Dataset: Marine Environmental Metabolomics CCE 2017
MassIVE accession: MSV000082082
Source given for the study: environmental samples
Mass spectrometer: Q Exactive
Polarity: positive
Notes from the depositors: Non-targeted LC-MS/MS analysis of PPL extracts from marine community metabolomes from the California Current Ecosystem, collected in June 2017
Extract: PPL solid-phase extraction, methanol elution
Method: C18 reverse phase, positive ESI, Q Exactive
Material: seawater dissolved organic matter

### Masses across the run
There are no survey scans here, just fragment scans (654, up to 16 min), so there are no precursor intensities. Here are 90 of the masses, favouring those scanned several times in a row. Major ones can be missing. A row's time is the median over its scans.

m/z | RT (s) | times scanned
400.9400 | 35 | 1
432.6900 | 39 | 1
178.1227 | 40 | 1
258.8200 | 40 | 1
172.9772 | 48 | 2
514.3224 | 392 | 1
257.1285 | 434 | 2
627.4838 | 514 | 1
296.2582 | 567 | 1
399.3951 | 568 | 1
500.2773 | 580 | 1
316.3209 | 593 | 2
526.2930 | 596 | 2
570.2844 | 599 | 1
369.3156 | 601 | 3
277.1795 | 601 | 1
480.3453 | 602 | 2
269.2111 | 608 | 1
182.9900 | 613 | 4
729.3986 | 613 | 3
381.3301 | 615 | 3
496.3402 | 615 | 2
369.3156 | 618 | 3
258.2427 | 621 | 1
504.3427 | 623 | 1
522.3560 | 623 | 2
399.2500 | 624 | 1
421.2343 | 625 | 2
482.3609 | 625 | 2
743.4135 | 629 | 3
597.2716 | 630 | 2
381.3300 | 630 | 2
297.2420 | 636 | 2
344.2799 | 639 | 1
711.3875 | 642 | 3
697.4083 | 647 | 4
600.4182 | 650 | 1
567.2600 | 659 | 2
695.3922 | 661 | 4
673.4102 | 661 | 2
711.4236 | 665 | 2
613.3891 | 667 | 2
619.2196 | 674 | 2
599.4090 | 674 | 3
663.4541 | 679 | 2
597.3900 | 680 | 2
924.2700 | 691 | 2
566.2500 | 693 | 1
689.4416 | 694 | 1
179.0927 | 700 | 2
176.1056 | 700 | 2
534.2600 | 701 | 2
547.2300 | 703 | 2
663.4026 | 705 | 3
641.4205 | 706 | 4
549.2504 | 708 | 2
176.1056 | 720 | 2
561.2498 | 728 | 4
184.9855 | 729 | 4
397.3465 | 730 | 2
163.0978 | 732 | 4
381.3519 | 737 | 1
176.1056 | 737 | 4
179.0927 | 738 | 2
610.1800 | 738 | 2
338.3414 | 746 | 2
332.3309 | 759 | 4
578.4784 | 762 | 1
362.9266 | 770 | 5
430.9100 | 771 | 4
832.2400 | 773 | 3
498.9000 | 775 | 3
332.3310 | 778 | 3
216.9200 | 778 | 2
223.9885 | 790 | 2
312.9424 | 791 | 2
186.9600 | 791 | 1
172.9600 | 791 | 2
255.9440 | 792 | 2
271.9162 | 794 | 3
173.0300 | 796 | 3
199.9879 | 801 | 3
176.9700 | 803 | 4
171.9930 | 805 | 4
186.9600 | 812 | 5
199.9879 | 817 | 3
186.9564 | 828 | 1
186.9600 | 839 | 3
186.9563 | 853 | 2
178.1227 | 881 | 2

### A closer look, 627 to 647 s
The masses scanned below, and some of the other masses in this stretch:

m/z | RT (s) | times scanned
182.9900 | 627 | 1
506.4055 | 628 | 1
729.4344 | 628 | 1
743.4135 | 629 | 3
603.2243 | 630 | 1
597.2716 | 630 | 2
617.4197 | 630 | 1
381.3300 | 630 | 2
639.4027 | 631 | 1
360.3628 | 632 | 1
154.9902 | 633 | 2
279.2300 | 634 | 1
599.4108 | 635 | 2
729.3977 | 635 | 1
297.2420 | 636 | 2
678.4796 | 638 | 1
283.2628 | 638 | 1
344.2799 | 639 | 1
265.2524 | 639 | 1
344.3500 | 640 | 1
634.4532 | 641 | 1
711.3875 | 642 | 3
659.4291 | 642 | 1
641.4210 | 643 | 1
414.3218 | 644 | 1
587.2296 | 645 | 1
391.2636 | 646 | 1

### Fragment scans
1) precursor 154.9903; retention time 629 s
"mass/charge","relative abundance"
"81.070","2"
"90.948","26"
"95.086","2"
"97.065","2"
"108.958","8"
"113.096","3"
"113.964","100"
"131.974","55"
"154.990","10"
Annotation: Reads as inorganic or metal-containing ion. Confidence 0.80.

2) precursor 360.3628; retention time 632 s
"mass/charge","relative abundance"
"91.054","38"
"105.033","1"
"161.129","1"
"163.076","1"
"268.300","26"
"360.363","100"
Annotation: Cetalkonium, CCCCCCCCCCCCCCCC[N+](C)(C)Cc1ccccc1 or a close isomer (C25H46N, [M]+). Confidence 0.95. Class: Benzene and substituted derivatives.
Peak formulas, by exact mass:
m/z 91.054 C7H7+
m/z 268.300 C18H38N+ loss of C7H8
m/z 360.363 precursor

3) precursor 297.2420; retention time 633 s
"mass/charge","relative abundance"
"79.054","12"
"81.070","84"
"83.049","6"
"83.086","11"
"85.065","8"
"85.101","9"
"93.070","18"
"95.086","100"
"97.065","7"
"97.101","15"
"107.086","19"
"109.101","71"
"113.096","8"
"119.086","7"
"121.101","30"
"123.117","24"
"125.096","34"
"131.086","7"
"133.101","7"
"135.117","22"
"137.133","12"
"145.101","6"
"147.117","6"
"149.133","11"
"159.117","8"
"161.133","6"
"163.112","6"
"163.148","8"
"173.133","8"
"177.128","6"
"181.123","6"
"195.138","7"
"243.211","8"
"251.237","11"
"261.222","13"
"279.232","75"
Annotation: Ion formula C18H33O3+; adduct and structure open. Confidence 1.00.
Peak formulas, by exact mass:
m/z 79.054 C6H7+
m/z 81.070 C6H9+
m/z 83.049 C5H7O+
m/z 83.086 C6H11+
m/z 85.065 C5H9O+
m/z 85.101 C6H13+
m/z 93.070 C7H9+
m/z 95.086 C7H11+
m/z 97.065 C6H9O+
m/z 97.101 C7H13+
m/z 107.086 C8H11+ loss of C10H22O3
m/z 109.101 C8H13+ loss of C10H20O3
m/z 113.096 C7H13O+ loss of C11H20O2
m/z 119.086 C9H11+
m/z 121.101 C9H13+ loss of C9H20O3
m/z 123.117 C9H15+ loss of C9H18O3
m/z 125.096 C8H13O+ loss of C10H20O2
m/z 131.086 C10H11+
m/z 133.101 C10H13+
m/z 135.117 C10H15+ loss of C8H18O3
m/z 137.133 C10H17+ loss of C8H16O3
m/z 145.101 C11H13+
m/z 147.117 C11H15+
m/z 149.133 C11H17+ loss of C7H16O3
m/z 159.117 C12H15+
m/z 161.133 C12H17+
m/z 163.112 C11H15O+
m/z 163.148 C12H19+ loss of C6H14O3
m/z 181.123 C11H17O2+ loss of C7H16O
m/z 195.138 C12H19O2+ loss of C6H14O
m/z 243.211 C18H27+ loss of 3 H2O
m/z 251.237 C17H31O+ loss of CH2O2
m/z 261.222 C18H29O+ loss of 2 H2O
m/z 279.232 C18H31O2+ loss of H2O

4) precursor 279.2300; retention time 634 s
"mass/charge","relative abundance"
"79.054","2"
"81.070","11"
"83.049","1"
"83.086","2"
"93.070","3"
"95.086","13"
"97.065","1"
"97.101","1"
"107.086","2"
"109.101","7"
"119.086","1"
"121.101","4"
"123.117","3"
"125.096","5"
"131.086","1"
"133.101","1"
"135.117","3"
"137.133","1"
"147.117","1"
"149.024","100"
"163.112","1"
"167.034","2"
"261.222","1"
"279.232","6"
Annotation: Tentative composition C18H31O2+. Much of the strong signal is not assigned to this ion.

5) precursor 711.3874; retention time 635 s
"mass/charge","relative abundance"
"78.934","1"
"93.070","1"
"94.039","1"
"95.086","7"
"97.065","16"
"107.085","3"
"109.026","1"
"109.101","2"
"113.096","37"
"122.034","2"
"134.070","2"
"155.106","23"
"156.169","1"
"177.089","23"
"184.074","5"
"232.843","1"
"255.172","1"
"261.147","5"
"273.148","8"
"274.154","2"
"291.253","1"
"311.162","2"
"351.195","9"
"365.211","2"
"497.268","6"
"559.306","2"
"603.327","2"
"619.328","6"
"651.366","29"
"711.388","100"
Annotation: Precursor loses C2H4O2 to 651.366. By mass alone: 155.106 C9H15O2+, 113.096 C7H13O+, 107.085 C8H11+, 97.065 C6H9O+, 95.086 C7H11+. Tentative formulas, best first: C42H56NaO8+ 0.15. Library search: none.

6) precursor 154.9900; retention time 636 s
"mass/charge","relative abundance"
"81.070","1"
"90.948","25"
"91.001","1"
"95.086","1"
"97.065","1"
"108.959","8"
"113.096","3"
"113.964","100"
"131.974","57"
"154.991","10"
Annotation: Reads as inorganic or metal-containing ion. Confidence 0.80.

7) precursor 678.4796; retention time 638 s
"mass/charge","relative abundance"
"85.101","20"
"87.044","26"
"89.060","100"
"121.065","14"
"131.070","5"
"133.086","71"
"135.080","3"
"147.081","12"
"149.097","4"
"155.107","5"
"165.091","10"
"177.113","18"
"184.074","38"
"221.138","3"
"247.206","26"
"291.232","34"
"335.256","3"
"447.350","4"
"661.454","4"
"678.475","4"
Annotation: By mass alone: 165.091 C10H13O2+, 133.086 C6H13O3+, 131.070 C6H11O3+, 121.065 C8H9O+, 89.060 C4H9O2+, 87.044 C4H7O2+, 85.101 C6H13+. Formula: undetermined. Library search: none.

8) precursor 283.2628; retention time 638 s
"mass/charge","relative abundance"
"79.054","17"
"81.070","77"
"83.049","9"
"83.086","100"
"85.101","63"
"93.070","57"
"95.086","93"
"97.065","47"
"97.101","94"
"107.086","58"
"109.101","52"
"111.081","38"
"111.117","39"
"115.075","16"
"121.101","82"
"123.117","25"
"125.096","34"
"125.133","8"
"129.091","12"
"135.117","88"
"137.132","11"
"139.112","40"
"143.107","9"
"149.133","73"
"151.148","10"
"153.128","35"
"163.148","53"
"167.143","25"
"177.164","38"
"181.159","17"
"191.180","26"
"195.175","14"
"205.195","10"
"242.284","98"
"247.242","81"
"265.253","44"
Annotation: C18H35O2+; most likely C18H34O2 as [M+H]+. No structure assigned. Confidence 0.75.
Peak formulas, by exact mass:
m/z 79.054 C6H7+
m/z 81.070 C6H9+
m/z 83.049 C5H7O+
m/z 83.086 C6H11+
m/z 85.101 C6H13+ loss of C12H22O2
m/z 93.070 C7H9+
m/z 95.086 C7H11+ loss of C11H24O2
m/z 97.065 C6H9O+ loss of C12H26O
m/z 97.101 C7H13+ loss of C11H22O2
m/z 107.086 C8H11+
m/z 109.101 C8H13+ loss of C10H22O2
m/z 111.081 C7H11O+ loss of C11H24O
m/z 111.117 C8H15+ loss of C10H20O2
m/z 115.075 C6H11O2+ loss of C12H24
m/z 121.101 C9H13+
m/z 123.117 C9H15+ loss of C9H20O2
m/z 125.096 C8H13O+ loss of C10H22O
m/z 125.133 C9H17+ loss of C9H18O2
m/z 129.091 C7H13O2+ loss of C11H22
m/z 135.117 C10H15+
m/z 137.132 C10H17+ loss of C8H18O2
m/z 139.112 C9H15O+ loss of C9H20O
m/z 143.107 C8H15O2+ loss of C10H20
m/z 149.133 C11H17+
m/z 151.148 C11H19+ loss of C7H16O2
m/z 153.128 C10H17O+ loss of C8H18O
m/z 167.143 C11H19O+ loss of C7H16O
m/z 181.159 C12H21O+ loss of C6H14O
m/z 195.175 C13H23O+ loss of C5H12O
m/z 205.195 C15H25+
m/z 247.242 C18H31+ loss of 2 H2O
m/z 265.253 C18H33O+ loss of H2O

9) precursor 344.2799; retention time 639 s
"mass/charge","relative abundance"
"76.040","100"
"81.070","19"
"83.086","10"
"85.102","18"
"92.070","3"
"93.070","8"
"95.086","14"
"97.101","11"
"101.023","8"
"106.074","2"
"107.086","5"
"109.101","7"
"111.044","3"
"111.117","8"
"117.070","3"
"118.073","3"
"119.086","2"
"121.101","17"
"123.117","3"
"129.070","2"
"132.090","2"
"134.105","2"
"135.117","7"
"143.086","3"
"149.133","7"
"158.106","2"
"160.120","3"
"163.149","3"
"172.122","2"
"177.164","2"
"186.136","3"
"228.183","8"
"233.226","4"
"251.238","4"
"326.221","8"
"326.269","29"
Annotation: Ion formula C19H38NO4+; adduct and structure open. Confidence 1.00. Class: Carboxylic acids and derivatives.
Peak formulas, by exact mass:
m/z 76.040 C2H6NO2+
m/z 81.070 C6H9+
m/z 83.086 C6H11+
m/z 85.102 C6H13+
m/z 93.070 C7H9+
m/z 95.086 C7H11+
m/z 97.101 C7H13+
m/z 101.023 C4H5O3+
m/z 107.086 C8H11+
m/z 109.101 C8H13+
m/z 111.117 C8H15+
m/z 121.101 C9H13+
m/z 135.117 C10H15+
m/z 149.133 C11H17+
m/z 326.269 C19H36NO3+ loss of H2O

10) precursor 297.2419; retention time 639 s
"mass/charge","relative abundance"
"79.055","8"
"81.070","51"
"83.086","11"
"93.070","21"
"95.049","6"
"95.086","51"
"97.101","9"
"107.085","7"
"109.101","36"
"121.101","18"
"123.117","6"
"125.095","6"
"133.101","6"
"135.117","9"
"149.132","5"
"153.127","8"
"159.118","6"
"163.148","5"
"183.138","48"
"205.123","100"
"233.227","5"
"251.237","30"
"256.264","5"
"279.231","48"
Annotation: Tentative composition C18H33O3+. This scan alone may not settle the call. Confidence 0.84.
Peak formulas, by exact mass:
m/z 79.055 C6H7+
m/z 81.070 C6H9+
m/z 83.086 C6H11+
m/z 93.070 C7H9+
m/z 95.049 C6H7O+
m/z 95.086 C7H11+
m/z 97.101 C7H13+
m/z 107.085 C8H11+ loss of C10H22O3
m/z 109.101 C8H13+ loss of C10H20O3
m/z 121.101 C9H13+ loss of C9H20O3
m/z 123.117 C9H15+ loss of C9H18O3
m/z 125.095 C8H13O+ loss of C10H20O2
m/z 133.101 C10H13+
m/z 135.117 C10H15+ loss of C8H18O3
m/z 149.132 C11H17+ loss of C7H16O3
m/z 153.127 C10H17O+ loss of C8H16O2
m/z 163.148 C12H19+ loss of C6H14O3
m/z 183.138 C11H19O2+ loss of C7H14O
m/z 233.227 C17H29+ loss of CH2O2 + H2O
m/z 251.237 C17H31O+ loss of CH2O2
m/z 279.231 C18H31O2+ loss of H2O

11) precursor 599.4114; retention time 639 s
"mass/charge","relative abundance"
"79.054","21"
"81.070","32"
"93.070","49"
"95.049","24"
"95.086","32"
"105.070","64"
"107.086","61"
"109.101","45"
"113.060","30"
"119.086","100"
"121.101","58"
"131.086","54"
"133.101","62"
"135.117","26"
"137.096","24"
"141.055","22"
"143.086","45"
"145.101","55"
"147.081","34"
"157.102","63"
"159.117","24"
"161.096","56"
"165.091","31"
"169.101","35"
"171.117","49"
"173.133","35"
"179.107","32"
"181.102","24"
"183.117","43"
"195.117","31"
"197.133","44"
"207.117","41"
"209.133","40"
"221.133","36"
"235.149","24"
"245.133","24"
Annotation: Ion formula C40H55O4+; adduct and structure open. Confidence 0.99. Class: Prenol lipids.
Peak formulas, by exact mass:
m/z 79.054 C6H7+
m/z 81.070 C6H9+
m/z 93.070 C7H9+
m/z 95.049 C6H7O+
m/z 95.086 C7H11+
m/z 105.070 C8H9+
m/z 107.086 C8H11+
m/z 109.101 C8H13+
m/z 113.060 C6H9O2+
m/z 119.086 C9H11+
m/z 121.101 C9H13+
m/z 131.086 C10H11+
m/z 133.101 C10H13+
m/z 135.117 C10H15+
m/z 137.096 C9H13O+
m/z 141.055 C7H9O3+
m/z 143.086 C11H11+
m/z 145.101 C11H13+
m/z 147.081 C10H11O+
m/z 157.102 C12H13+
m/z 159.117 C12H15+
m/z 161.096 C11H13O+
m/z 165.091 C10H13O2+
m/z 169.101 C13H13+
m/z 171.117 C13H15+
m/z 173.133 C13H17+
m/z 179.107 C11H15O2+
m/z 181.102 C14H13+
m/z 183.117 C14H15+
m/z 195.117 C15H15+
m/z 197.133 C15H17+
m/z 207.117 C16H15+
m/z 209.133 C16H17+
m/z 221.133 C17H17+
m/z 235.149 C18H19+
m/z 245.133 C19H17+

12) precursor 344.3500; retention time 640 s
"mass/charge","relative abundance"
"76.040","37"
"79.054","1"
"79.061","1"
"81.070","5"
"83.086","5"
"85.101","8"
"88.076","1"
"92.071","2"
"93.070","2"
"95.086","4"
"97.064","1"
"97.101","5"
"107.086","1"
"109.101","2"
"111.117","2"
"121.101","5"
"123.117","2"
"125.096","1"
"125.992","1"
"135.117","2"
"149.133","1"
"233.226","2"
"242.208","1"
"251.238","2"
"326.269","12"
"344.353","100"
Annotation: By mass alone: 135.117 C10H15+, 123.117 C9H15+, 121.101 C9H13+, 97.101 C7H13+, 95.086 C7H11+, 93.070 C7H9+, 85.101 C6H13+, 83.086 C6H11+, 81.070 C6H9+, 76.040 C2H6NO2+. Formula: undetermined. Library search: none.

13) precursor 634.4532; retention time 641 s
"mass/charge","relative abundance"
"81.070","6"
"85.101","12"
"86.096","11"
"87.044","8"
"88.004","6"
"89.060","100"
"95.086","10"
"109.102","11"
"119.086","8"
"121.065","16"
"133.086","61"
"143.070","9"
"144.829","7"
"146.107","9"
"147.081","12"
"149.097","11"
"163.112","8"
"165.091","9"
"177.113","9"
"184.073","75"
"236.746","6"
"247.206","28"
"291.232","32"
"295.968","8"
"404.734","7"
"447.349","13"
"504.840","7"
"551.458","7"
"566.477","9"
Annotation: By mass alone: 165.091 C10H13O2+, 163.112 C11H15O+, 143.070 C7H11O3+, 133.086 C6H13O3+, 121.065 C8H9O+, 119.086 C9H11+, 109.102 C8H13+, 95.086 C7H11+, 89.060 C4H9O2+, 87.044 C4H7O2+, 86.096 C5H12N+, 85.101 C6H13+, 81.070 C6H9+. Formula: undetermined. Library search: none.

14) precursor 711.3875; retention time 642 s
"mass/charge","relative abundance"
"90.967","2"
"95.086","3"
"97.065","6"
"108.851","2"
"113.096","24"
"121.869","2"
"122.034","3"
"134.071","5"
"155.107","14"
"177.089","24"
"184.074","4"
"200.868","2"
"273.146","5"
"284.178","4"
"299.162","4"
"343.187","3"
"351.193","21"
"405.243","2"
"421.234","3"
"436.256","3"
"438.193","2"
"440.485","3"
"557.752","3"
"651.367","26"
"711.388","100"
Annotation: Precursor loses C2H4O2 to 651.367. By mass alone: 155.107 C9H15O2+, 113.096 C7H13O+, 97.065 C6H9O+, 95.086 C7H11+. Formula: undetermined. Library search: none.

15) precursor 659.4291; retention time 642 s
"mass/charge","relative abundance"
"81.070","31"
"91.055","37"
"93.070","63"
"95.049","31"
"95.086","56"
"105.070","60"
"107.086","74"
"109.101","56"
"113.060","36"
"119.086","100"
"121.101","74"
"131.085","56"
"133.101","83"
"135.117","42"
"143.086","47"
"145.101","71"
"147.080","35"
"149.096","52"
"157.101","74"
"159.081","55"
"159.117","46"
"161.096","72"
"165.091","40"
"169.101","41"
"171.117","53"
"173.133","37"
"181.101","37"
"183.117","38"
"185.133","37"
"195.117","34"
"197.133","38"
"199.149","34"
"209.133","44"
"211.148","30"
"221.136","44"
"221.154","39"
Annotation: Formula C42H58O6, ion [M+H]+. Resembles Fucoxanthin (CC(=O)OC1CC(C)(C)C(=C=CC(C)=CC=CC(C)=CC=CC=C(C)C=CC=C(C)C(=O)CC23OC2(C)CC(O)CC3(C)C)C(C)(O)C1) but not peak for peak; possibly an isomer.
Peak formulas, by exact mass:
m/z 81.070 C6H9+
m/z 91.055 C7H7+
m/z 93.070 C7H9+
m/z 95.049 C6H7O+
m/z 95.086 C7H11+
m/z 105.070 C8H9+
m/z 107.086 C8H11+
m/z 109.101 C8H13+
m/z 119.086 C9H11+
m/z 121.101 C9H13+
m/z 131.085 C10H11+
m/z 133.101 C10H13+
m/z 143.086 C11H11+
m/z 145.101 C11H13+
m/z 147.080 C10H11O+
m/z 149.096 C10H13O+
m/z 157.101 C12H13+
m/z 159.081 C11H11O+
m/z 159.117 C12H15+
m/z 161.096 C11H13O+
m/z 165.091 C10H13O2+
m/z 169.101 C13H13+
m/z 171.117 C13H15+
m/z 173.133 C13H17+
m/z 181.101 C14H13+
m/z 183.117 C14H15+
m/z 185.133 C14H17+
m/z 195.117 C15H15+
m/z 197.133 C15H17+
m/z 199.149 C15H19+
m/z 209.133 C16H17+
m/z 211.148 C16H19+

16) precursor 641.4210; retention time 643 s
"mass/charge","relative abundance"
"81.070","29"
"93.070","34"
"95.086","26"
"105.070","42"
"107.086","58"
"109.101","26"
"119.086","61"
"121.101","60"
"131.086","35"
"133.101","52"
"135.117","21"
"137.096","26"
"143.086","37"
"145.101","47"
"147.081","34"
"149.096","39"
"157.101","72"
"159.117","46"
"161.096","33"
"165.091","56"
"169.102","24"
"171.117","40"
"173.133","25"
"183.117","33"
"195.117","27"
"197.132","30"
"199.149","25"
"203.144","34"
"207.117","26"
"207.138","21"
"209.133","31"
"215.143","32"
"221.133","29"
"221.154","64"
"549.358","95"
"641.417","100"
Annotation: Comes out with scan 15, and together they fit one molecule, C42H58O6, as [M+H]+ there and [M+H-H2O]+ here. The ion is then C42H57O5+.
Peak formulas, by exact mass:
m/z 81.070 C6H9+
m/z 93.070 C7H9+
m/z 95.086 C7H11+
m/z 105.070 C8H9+
m/z 107.086 C8H11+
m/z 109.101 C8H13+
m/z 119.086 C9H11+
m/z 121.101 C9H13+
m/z 131.086 C10H11+
m/z 133.101 C10H13+
m/z 135.117 C10H15+
m/z 137.096 C9H13O+
m/z 143.086 C11H11+
m/z 145.101 C11H13+
m/z 147.081 C10H11O+
m/z 149.096 C10H13O+
m/z 157.101 C12H13+
m/z 159.117 C12H15+
m/z 161.096 C11H13O+
m/z 165.091 C10H13O2+
m/z 169.102 C13H13+
m/z 171.117 C13H15+
m/z 173.133 C13H17+
m/z 183.117 C14H15+
m/z 195.117 C15H15+
m/z 197.132 C15H17+
m/z 199.149 C15H19+
m/z 203.144 C14H19O+
m/z 207.117 C16H15+
m/z 207.138 C13H19O2+
m/z 209.133 C16H17+
m/z 215.143 C15H19O+
m/z 221.133 C17H17+
m/z 221.154 C14H21O2+
m/z 549.358 C35H49O5+ loss of C7H8
m/z 641.417 precursor
Structure candidates for C42H58O6 [M+H-H2O]+, most likely first:
Fucoxanthin, CC(=O)OC1CC(C)(C)C(=C=CC(C)=CC=CC(C)=CC=CC=C(C)C=CC=C(C)C(=O)CC23OC2(C)CC(O)CC3(C)C)C(C)(O)C1, p=0.23
none of these, p=0.77

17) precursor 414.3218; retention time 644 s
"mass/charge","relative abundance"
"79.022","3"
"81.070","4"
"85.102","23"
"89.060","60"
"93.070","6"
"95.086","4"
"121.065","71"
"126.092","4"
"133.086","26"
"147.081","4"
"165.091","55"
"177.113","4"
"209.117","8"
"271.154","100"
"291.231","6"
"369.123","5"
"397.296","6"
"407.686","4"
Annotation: C23H44NO5+; most likely C23H40O5 as [M+NH4]+. No structure assigned. Confidence 0.99.
Peak formulas, by exact mass:
m/z 81.070 C6H9+
m/z 85.102 C6H13+
m/z 93.070 C7H9+
m/z 95.086 C7H11+
m/z 121.065 C8H9O+
m/z 147.081 C10H11O+
m/z 165.091 C10H13O2+
m/z 209.117 C12H17O3+
m/z 271.154 C14H23O5+ loss of C9H21N
m/z 397.296 C23H41O5+ loss of NH3

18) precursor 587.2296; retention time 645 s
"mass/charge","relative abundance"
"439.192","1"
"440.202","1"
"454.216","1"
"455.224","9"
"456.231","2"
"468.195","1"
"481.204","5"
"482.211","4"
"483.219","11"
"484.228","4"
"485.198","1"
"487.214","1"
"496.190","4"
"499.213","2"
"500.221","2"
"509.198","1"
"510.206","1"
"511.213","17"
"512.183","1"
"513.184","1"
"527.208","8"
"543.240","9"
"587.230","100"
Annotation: C35H31N4O5+; most likely C35H30N4O5 as [M+H]+. No structure assigned. Confidence 0.74.
Peak formulas, by exact mass:
m/z 440.202 C32H26NO+ loss of C3H5N3O4
m/z 454.216 C33H28NO+ loss of C2H3N3O4
m/z 484.228 C34H30NO2+ loss of CHN3O3
m/z 485.198 C31H25N4O2+ loss of C4H6O3
m/z 487.214 C31H27N4O2+ loss of C4H4O3
m/z 499.213 C32H27N4O2+ loss of C3H4O3
m/z 500.221 C32H28N4O2+•
m/z 509.198 C33H25N4O2+ loss of C2H6O3
m/z 511.213 C33H27N4O2+ loss of C2H4O3
m/z 527.208 C33H27N4O3+ loss of C2H4O2
m/z 543.240 C34H31N4O3+ loss of CO2
m/z 587.230 precursor

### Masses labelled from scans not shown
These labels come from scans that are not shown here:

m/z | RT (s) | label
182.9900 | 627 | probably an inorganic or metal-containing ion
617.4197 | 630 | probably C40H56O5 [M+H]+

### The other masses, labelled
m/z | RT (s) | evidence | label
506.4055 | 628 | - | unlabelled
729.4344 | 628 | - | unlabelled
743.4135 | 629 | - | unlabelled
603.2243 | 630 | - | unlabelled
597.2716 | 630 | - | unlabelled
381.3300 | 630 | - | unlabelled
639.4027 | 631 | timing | probably [M+Na]+ of the molecule that gives 617.4197 (C40H56O5)
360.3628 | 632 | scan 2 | Cetalkonium or an isomer, C25H46N [M]+, usually a lab contaminant
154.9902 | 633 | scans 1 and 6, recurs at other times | probably an inorganic or metal-containing ion (perhaps background, or a peak's tail)
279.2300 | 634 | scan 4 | tentatively C18H31O2+ (the spectrum may be mixed)
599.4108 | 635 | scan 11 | C40H55O4+
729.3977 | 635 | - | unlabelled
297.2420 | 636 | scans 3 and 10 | C18H33O3+
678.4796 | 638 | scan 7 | unlabelled
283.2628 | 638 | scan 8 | probably C18H34O2 [M+H]+
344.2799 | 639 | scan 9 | C19H38NO4+
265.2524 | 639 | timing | probably [M+H-H2O]+ of the molecule that gives 283.2628 (C18H34O2)
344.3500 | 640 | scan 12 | unlabelled
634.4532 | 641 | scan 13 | unlabelled
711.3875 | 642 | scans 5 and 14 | unlabelled
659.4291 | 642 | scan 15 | tentatively Fucoxanthin or an isomer, C42H58O6 [M+H]+
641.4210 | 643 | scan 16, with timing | probably [M+H-H2O]+ of the molecule that gives 659.4291 (tentatively Fucoxanthin or an isomer)
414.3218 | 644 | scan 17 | probably C23H40O5 [M+NH4]+
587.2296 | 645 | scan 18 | probably C35H30N4O5 [M+H]+
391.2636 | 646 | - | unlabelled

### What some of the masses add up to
- At 630 s, 2 masses probably come from one molecule, C40H56O5: 617.4197 [M+H]+ and 639.4027 [M+Na]+.
- At 638 s, 2 masses probably come from one molecule, C18H34O2: 283.2628 [M+H]+ and 265.2524 [M+H-H2O]+.
- At 642 s, 2 masses probably come from one molecule, tentatively Fucoxanthin or an isomer (C42H58O6): 659.4291 [M+H]+ and 641.4210 [M+H-H2O]+.